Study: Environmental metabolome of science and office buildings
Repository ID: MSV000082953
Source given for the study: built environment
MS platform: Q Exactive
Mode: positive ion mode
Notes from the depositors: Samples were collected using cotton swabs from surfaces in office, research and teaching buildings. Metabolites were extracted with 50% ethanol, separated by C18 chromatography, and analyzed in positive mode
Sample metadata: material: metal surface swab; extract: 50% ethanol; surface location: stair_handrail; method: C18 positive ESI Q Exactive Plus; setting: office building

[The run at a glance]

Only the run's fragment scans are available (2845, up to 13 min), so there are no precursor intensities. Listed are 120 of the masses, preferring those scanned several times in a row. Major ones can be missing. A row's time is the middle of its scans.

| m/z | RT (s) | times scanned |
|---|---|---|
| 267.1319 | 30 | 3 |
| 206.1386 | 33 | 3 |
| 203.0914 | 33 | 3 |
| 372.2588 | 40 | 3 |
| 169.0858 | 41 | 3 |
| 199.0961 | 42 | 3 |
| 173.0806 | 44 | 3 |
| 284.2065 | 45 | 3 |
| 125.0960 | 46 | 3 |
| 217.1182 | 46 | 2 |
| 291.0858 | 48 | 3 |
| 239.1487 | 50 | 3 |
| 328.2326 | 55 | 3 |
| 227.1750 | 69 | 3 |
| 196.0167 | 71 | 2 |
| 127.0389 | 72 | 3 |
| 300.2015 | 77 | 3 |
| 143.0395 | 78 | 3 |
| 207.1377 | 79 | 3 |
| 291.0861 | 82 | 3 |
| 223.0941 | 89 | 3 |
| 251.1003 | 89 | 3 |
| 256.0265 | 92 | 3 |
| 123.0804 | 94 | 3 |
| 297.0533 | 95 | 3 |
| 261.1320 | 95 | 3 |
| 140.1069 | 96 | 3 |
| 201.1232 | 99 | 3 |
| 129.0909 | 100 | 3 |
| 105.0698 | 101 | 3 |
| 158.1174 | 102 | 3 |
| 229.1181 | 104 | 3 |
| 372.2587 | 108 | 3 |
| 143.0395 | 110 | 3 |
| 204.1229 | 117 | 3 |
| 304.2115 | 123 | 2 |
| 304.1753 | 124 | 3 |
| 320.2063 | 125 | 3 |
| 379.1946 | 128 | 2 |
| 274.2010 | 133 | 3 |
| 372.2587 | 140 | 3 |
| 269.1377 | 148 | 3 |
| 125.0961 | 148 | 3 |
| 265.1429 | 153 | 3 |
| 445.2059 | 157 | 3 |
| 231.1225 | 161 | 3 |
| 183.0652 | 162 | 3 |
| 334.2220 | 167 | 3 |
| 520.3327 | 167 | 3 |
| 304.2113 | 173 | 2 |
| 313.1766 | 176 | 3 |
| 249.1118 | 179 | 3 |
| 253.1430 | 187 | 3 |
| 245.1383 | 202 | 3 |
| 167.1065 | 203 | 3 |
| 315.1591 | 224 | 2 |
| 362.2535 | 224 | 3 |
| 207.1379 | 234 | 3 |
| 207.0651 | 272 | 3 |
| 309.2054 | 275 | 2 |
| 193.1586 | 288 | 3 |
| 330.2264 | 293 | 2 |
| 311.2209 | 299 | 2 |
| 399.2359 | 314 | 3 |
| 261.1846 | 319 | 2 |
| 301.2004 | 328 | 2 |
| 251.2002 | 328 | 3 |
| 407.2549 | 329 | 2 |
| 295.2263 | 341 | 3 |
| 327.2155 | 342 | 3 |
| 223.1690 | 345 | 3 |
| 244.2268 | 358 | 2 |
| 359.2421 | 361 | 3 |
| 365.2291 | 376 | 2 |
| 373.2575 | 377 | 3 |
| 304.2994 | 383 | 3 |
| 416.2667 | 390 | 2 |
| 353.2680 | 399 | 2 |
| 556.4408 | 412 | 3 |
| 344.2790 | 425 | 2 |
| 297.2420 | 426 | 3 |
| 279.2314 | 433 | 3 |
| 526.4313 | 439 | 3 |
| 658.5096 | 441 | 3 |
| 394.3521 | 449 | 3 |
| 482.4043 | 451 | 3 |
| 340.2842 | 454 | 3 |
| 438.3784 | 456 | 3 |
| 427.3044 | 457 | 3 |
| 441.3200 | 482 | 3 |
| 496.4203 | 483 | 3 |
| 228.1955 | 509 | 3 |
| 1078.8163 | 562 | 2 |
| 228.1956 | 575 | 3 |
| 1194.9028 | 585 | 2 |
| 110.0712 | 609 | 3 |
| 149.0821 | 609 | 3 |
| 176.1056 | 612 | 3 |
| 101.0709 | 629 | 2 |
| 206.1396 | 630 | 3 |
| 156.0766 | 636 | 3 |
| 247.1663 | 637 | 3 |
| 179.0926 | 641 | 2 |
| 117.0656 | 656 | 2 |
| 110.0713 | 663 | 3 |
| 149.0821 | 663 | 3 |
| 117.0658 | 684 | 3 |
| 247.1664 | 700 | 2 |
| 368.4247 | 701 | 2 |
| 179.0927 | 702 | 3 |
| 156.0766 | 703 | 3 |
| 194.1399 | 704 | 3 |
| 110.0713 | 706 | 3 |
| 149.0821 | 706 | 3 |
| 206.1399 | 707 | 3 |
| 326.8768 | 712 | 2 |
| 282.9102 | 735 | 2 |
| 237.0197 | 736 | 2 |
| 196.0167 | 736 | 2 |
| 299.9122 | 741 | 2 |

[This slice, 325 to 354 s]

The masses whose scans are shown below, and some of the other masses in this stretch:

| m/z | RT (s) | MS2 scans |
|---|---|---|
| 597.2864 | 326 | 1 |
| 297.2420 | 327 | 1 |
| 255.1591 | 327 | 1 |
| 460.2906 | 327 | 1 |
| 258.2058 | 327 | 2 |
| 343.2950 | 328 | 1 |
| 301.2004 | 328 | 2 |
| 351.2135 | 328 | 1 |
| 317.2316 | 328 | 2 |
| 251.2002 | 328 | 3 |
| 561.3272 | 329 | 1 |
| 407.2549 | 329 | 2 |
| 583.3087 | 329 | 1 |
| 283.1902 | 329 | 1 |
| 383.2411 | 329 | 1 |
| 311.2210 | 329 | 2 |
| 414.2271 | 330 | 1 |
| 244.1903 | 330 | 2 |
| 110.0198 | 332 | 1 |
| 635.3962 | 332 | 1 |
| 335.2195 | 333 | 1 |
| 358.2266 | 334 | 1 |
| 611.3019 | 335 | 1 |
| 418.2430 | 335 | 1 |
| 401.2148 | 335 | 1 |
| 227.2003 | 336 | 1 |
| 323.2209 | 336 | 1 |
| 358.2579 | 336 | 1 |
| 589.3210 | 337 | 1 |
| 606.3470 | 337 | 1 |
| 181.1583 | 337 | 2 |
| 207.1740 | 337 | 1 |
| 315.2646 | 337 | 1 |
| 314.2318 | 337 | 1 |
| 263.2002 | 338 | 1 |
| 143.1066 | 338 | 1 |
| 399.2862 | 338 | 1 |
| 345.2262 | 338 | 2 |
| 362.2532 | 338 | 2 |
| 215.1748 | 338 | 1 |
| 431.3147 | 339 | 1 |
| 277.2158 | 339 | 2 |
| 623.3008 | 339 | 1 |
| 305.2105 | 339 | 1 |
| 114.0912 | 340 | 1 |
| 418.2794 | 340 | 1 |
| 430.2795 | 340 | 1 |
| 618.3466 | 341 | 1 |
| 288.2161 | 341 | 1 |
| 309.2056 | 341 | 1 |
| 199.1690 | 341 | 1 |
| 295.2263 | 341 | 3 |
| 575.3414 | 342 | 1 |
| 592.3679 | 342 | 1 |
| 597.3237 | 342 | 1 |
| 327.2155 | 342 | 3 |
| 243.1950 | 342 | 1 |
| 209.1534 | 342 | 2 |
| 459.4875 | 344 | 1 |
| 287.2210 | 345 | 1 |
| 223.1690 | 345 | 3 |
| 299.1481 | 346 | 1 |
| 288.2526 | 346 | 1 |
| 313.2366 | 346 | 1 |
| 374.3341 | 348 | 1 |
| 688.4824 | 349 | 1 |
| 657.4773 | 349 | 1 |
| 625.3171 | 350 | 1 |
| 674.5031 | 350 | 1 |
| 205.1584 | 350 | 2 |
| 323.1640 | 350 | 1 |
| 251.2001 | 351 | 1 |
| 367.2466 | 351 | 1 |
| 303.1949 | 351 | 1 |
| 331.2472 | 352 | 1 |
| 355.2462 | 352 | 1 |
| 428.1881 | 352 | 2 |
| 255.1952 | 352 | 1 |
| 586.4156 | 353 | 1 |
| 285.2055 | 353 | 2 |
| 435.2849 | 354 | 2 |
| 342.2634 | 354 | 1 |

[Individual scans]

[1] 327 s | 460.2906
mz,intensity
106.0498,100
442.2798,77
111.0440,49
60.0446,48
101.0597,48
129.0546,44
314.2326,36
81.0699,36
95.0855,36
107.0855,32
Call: Composition C23H42NO8+; not identified further. Estimated probability 0.92.

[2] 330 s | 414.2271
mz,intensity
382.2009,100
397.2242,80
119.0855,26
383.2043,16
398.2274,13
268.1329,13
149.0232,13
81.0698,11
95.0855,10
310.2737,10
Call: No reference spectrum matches. Tentative formulas, best first: C24H32NO5+, score 0.64. Neutral losses: CH4O to 382.2009. By mass alone: 119.0855 C9H11+, 95.0855 C7H11+, 81.0698 C6H9+.

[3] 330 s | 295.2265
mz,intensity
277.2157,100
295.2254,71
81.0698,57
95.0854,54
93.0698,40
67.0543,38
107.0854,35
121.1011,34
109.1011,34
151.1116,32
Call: Composition C18H31O3+; not identified further. Estimated probability 1.00.

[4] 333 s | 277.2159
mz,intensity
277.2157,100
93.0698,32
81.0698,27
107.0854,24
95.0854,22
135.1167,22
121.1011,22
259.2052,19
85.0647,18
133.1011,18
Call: Composition C18H29O2+; not identified further. Estimated probability 1.00.

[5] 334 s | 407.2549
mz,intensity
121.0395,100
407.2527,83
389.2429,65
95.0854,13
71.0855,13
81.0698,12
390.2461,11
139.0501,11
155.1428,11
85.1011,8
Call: C22H35N2O5+; most likely C22H34N2O5 as [M+H]+. No structure assigned. Estimated probability 0.81.
Candidates for C22H34N2O5 [M+H]+, with the chance of each:
- O=C(O)CCCCCCCCCCCCCCC(=O)Nc1ncccc1C(=O)O (in silico) 18%
- none of these 82%

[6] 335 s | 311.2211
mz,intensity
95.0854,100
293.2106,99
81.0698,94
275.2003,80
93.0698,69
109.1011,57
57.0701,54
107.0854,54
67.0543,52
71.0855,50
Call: Composition C18H31O4+; not identified further. Estimated probability 1.00.

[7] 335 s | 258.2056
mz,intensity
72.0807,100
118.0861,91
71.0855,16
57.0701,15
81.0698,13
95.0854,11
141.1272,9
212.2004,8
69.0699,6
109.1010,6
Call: [M+H]+ of C14H27NO3; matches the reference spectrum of O=C(O)C(CCC)NC(=O)CCCCCCCC.

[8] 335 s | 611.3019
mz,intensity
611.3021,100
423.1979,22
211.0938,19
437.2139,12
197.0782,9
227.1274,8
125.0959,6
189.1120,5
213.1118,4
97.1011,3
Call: Best ion formula, uncertain: C29H48NaO12+.

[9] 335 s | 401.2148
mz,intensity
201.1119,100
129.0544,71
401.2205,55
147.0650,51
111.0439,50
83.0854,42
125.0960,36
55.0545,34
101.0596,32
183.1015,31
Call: Possibly a dimer of the ion at 201.1119. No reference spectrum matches. No formula scored well. By mass alone: 147.0650 C6H11O4+, 129.0544 C6H9O3+, 125.0960 C8H13O+, 111.0439 C6H7O2+, 83.0854 C6H11+.

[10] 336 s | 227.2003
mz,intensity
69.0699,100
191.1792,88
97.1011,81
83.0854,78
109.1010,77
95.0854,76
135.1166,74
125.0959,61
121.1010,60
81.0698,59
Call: Composition C14H27O2+; not identified further. Estimated probability 1.00.

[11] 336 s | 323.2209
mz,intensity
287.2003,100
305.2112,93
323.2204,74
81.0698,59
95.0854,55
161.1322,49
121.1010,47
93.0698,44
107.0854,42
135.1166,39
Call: Composition C19H31O4+; not identified further. Estimated probability 0.99.

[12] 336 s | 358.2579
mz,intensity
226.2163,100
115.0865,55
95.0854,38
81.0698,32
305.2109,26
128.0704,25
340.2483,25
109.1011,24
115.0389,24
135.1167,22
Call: C19H36NO5+; most likely C19H35NO5 as [M+H]+. No structure assigned. Estimated probability 0.81.

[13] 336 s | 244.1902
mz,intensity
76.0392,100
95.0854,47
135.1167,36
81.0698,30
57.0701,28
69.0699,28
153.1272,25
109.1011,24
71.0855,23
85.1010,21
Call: Tentatively N-Undecanoylglycine, CCCCCCCCCCC(=O)NCC(=O)O or a related isomer (C13H25NO3, [M+H]+). Estimated probability 0.50.
Candidates for C13H25NO3 [M+H]+, with the chance of each:
- N-Undecanoylglycine, CCCCCCCCCCC(=O)NCC(=O)O 13%
- none of these 87%

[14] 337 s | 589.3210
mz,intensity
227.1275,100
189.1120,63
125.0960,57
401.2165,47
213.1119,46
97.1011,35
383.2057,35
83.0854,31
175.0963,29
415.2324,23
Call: Best ion formula, uncertain: C29H49O12+.

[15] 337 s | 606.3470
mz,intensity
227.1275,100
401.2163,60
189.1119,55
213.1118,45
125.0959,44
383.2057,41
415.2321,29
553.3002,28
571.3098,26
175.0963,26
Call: Best ion formula, uncertain: C29H52NO12+.

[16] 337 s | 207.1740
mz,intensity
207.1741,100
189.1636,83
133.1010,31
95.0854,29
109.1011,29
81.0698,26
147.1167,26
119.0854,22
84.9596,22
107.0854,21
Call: C14H23O+; most likely C14H22O as [M+H]+. No structure assigned. Estimated probability 0.74.

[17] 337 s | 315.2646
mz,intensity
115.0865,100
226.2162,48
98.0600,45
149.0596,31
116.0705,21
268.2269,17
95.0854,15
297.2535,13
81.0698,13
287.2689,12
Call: C17H35N2O3+; most likely C17H34N2O3 as [M+H]+. No structure assigned. Estimated probability 0.76.

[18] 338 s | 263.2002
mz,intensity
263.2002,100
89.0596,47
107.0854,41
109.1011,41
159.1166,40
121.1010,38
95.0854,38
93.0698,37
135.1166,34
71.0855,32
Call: Composition C17H27O2+; not identified further. Estimated probability 0.99.

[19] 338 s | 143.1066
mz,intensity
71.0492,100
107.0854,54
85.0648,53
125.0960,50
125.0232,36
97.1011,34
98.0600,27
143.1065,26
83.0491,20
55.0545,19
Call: Composition C8H15O2+; not identified further. Estimated probability 1.00.

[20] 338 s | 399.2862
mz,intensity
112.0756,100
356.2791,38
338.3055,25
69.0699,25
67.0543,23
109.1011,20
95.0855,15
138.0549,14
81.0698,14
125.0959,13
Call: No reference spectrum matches. Tentative formulas, best first: C21H39N2O5+, score 0.62. If right, neutral C21H38N2O5, [M+H]+. By mass alone: 112.0756 C6H10NO+, 109.1011 C8H13+, 95.0855 C7H11+, 69.0699 C5H9+, 67.0543 C5H7+.

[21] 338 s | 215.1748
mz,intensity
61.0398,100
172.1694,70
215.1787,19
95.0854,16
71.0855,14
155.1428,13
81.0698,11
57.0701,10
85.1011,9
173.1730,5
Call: [M+H]+ of C11H22N2O2, probably N-carbamoyldecanamide, CCCCCCCCCC(=O)NC(N)=O. Estimated probability 0.75.
Candidates for C11H22N2O2 [M+H]+, with the chance of each:
- N-carbamoyldecanamide, CCCCCCCCCC(=O)NC(N)=O 75%
- none of these 25%

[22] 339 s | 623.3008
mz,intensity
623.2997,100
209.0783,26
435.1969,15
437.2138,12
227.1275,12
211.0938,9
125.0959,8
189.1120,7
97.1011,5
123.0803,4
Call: C30H48NaO12+; most likely C30H48O12 as [M+Na]+. No structure assigned. This ion alone may not settle the call. Estimated probability 0.79.

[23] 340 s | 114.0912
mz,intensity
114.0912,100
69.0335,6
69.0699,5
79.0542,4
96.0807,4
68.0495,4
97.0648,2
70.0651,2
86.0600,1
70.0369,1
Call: Composition C6H12NO+; not identified further. Estimated probability 1.00.

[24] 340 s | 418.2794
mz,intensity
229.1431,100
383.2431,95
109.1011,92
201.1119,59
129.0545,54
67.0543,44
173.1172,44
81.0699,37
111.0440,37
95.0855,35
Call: Best ion formula, uncertain: C21H40NO7+. Estimated probability 0.56.

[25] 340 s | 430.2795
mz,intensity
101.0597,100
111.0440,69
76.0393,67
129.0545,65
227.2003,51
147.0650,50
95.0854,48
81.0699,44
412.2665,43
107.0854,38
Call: C22H40NO7+; most likely C22H39NO7 as [M+H]+. No structure assigned. Estimated probability 0.98. Class: Carboxylic acids and derivatives.

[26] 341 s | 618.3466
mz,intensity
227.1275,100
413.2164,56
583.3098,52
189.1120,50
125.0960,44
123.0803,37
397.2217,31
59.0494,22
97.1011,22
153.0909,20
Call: Appears at about the same time as scan 22, and the two masses fit one molecule, C30H48O12, as [M+Na]+ there and [M+NH4]+ here. The ion is then C30H52NO12+.

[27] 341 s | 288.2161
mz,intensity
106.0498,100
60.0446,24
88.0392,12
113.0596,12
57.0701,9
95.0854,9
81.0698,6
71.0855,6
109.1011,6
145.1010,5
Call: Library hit: CCCCCCCCCCCC(=O)NC(CO)C(=O)O; C15H29NO4; [M+H]+. Branching and double-bond position are not determined by this spectrum.

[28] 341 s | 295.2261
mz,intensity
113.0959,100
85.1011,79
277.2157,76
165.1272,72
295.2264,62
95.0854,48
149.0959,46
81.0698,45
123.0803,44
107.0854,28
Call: Composition C18H31O3+; not identified further. Estimated probability 1.00.
Candidates for C18H30O3 [M+H]+, with the chance of each:
- 8-(5-hexylfuran-2-yl)octanoic acid, CCCCCCc1ccc(CCCCCCCC(=O)O)o1 23%
- none of these 77%

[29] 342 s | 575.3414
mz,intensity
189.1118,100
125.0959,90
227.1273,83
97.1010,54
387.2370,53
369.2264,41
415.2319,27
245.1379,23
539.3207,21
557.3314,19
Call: Best ion formula, uncertain: C29H51O11+.

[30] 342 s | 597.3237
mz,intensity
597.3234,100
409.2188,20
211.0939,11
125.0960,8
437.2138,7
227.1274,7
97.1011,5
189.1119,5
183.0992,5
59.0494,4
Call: Best ion formula, uncertain: C29H50NaO11+.

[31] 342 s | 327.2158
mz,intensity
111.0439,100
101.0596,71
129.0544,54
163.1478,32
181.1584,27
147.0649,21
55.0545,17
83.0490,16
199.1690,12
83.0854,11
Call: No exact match. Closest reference: 3-hydroxylauroyl glutamic acid, CCCCCCCCCC(O)CC(=O)NC(CCC(=O)O)C(=O)O ([M+H-H2O]+ 328.2118), shifted by -0.9952 (+CH -N). (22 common, 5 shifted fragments) That gives C18H31O5+. The formula is firmer than the structure.

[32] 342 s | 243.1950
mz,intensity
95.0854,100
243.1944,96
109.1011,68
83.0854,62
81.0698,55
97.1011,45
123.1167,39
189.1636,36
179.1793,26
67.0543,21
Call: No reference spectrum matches. No formula scored well. Neutral losses: 3 H2O to 189.1636, CH2O2 + H2O to 179.1793. By mass alone: 109.1011 C8H13+, 97.1011 C7H13+, 95.0854 C7H11+, 83.0854 C6H11+, 81.0698 C6H9+.

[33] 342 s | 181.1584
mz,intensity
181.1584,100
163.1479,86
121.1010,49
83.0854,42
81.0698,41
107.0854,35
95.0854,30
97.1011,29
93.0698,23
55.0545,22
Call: Composition C12H21O+; not identified further. Possibly formed in the source. Estimated probability 1.00.

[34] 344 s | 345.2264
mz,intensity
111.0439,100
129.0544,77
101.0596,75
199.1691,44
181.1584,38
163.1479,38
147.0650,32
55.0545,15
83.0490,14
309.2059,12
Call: C18H33O6+; most likely C18H32O6 as [M+H]+. No structure assigned. Estimated probability 0.99.
Candidates for C18H32O6 [M+H]+, with the chance of each:
- O=C(O)CCCCCCCCCCCOC(=O)CCCCC(=O)O (in silico) 12%
- none of these 88%

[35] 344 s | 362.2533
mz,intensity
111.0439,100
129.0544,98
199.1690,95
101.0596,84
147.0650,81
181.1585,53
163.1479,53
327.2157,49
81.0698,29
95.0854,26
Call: Appears at about the same time as scan 34, and together they fit one molecule, C18H32O6, as [M+H]+ there and [M+NH4]+ here. So this ion is probably C18H36NO6+.
Candidates for C18H32O6 [M+NH4]+, with the chance of each:
- O=C(O)CCCCCCCCCCCOC(=O)CCCCC(=O)O (in silico) 12%
- none of these 88%

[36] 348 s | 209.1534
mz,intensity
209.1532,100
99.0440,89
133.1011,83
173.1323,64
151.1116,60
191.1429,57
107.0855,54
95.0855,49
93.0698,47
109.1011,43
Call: Composition C13H21O2+; not identified further. Estimated probability 1.00.

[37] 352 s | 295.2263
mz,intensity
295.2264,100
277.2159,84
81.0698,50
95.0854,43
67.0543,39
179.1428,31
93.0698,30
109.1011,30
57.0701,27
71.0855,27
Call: Composition C18H31O3+; not identified further. Estimated probability 1.00.

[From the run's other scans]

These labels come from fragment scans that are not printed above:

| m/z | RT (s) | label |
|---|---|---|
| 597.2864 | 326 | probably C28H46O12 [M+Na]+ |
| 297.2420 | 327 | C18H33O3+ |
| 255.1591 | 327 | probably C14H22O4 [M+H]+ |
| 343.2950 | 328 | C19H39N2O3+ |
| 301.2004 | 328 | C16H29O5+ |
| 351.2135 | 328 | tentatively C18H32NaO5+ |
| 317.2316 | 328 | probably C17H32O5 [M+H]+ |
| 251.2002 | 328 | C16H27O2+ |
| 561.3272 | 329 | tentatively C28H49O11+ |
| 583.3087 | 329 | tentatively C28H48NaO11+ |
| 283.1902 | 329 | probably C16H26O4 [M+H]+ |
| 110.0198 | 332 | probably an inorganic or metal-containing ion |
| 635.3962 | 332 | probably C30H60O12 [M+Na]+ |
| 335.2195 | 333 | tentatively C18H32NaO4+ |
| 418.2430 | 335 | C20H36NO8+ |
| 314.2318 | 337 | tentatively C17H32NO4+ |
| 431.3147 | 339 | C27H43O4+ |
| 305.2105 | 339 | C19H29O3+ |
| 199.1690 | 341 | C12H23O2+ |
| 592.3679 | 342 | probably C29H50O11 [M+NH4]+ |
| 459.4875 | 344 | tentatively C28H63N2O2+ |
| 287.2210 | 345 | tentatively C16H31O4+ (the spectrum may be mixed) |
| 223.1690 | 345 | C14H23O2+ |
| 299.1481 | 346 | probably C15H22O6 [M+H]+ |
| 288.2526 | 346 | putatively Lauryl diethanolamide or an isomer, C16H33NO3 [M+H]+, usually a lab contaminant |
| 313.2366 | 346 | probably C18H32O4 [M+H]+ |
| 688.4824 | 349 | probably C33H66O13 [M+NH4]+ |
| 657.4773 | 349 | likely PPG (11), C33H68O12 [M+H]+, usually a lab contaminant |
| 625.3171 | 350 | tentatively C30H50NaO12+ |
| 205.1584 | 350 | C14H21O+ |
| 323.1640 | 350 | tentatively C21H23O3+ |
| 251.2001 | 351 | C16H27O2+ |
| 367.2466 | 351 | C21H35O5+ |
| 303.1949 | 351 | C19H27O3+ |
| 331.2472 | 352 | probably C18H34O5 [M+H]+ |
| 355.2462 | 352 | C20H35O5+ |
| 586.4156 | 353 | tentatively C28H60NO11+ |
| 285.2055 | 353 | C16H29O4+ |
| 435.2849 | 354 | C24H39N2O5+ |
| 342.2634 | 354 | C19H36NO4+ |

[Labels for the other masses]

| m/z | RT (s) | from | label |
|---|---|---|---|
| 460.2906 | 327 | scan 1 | C23H42NO8+ |
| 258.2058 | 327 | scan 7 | putatively CCCCCCCCC(=O)NC(CCC)C(=O)O, C14H27NO3 [M+H]+ |
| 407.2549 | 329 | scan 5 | probably C22H34N2O5 [M+H]+ |
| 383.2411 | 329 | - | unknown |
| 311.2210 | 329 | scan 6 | C18H31O4+ |
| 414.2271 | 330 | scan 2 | unknown |
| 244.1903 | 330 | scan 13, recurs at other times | tentatively N-Undecanoylglycine or an isomer, C13H25NO3 [M+H]+ (perhaps background, or a peak's tail) |
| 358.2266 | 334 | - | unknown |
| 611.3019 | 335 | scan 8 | tentatively C29H48NaO12+ |
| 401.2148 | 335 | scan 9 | unknown |
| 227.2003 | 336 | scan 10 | C14H27O2+ |
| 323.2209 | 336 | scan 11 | C19H31O4+ |
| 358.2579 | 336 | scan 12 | probably C19H35NO5 [M+H]+ |
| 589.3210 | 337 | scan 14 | tentatively C29H49O12+ |
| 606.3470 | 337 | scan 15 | tentatively C29H52NO12+ |
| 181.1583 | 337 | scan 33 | C12H21O+ |
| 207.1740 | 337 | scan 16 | probably C14H22O [M+H]+ |
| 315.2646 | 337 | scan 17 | probably C17H34N2O3 [M+H]+ |
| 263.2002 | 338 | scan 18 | C17H27O2+ |
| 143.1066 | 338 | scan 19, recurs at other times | C8H15O2+ (perhaps background, or a peak's tail) |
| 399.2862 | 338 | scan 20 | unknown |
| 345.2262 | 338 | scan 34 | probably C18H32O6 [M+H]+ |
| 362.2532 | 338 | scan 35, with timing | probably [M+NH4]+ of the molecule that gives 345.2262 (C18H32O6) |
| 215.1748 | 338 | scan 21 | likely N-carbamoyldecanamide, C11H22N2O2 [M+H]+ |
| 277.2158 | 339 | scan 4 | C18H29O2+ |
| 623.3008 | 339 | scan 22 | probably C30H48O12 [M+Na]+ |
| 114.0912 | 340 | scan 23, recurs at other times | C6H12NO+ (perhaps background, or a peak's tail) |
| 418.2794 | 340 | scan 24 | tentatively C21H40NO7+ |
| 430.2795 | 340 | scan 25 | probably C22H39NO7 [M+H]+ |
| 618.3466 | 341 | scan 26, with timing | probably [M+NH4]+ of the molecule that gives 623.3008 (C30H48O12) |
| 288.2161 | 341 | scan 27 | putatively CCCCCCCCCCCC(=O)NC(CO)C(=O)O or an isomer, C15H29NO4 [M+H]+ |
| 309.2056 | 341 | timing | probably [M+H-2H2O]+ of the molecule that gives 345.2262 (C18H32O6) |
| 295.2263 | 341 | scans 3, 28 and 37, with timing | probably [M+H-H2O]+ of the molecule that gives 313.2366 (C18H32O4) |
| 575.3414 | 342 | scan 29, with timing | probably [M+H]+ of the molecule that gives 592.3679 (C29H50O11) |
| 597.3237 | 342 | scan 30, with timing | probably [M+Na]+ of the molecule that gives 592.3679 (C29H50O11) |
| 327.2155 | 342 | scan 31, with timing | probably [M+H-H2O]+ of the molecule that gives 345.2262 (C18H32O6) |
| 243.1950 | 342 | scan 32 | unknown |
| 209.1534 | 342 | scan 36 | C13H21O2+ |
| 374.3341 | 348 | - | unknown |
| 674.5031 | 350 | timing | probably [M+NH4]+ of the molecule that gives 657.4773 (likely PPG (11)), usually a lab contaminant |
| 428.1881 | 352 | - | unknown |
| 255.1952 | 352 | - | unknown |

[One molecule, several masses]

- At 338 s, 4 masses probably come from one molecule, C18H32O6: 345.2262 [M+H]+, 362.2532 [M+NH4]+, 327.2155 [M+H-H2O]+ and 309.2056 [M+H-2H2O]+.
- At 339 s, 2 masses probably come from one molecule, C30H48O12: 623.3008 [M+Na]+ and 618.3466 [M+NH4]+.
- At 342 s, 3 masses probably come from one molecule, C29H50O11: 592.3679 [M+NH4]+, 575.3414 [M+H]+ and 597.3237 [M+Na]+.
- At 346 s, 2 masses probably come from one molecule, C18H32O4: 313.2366 [M+H]+ and 295.2263 [M+H-H2O]+.
- At 349 s, 2 masses probably come from one molecule, likely PPG (11) (C33H68O12), usually a lab contaminant: 657.4773 [M+H]+ and 674.5031 [M+NH4]+.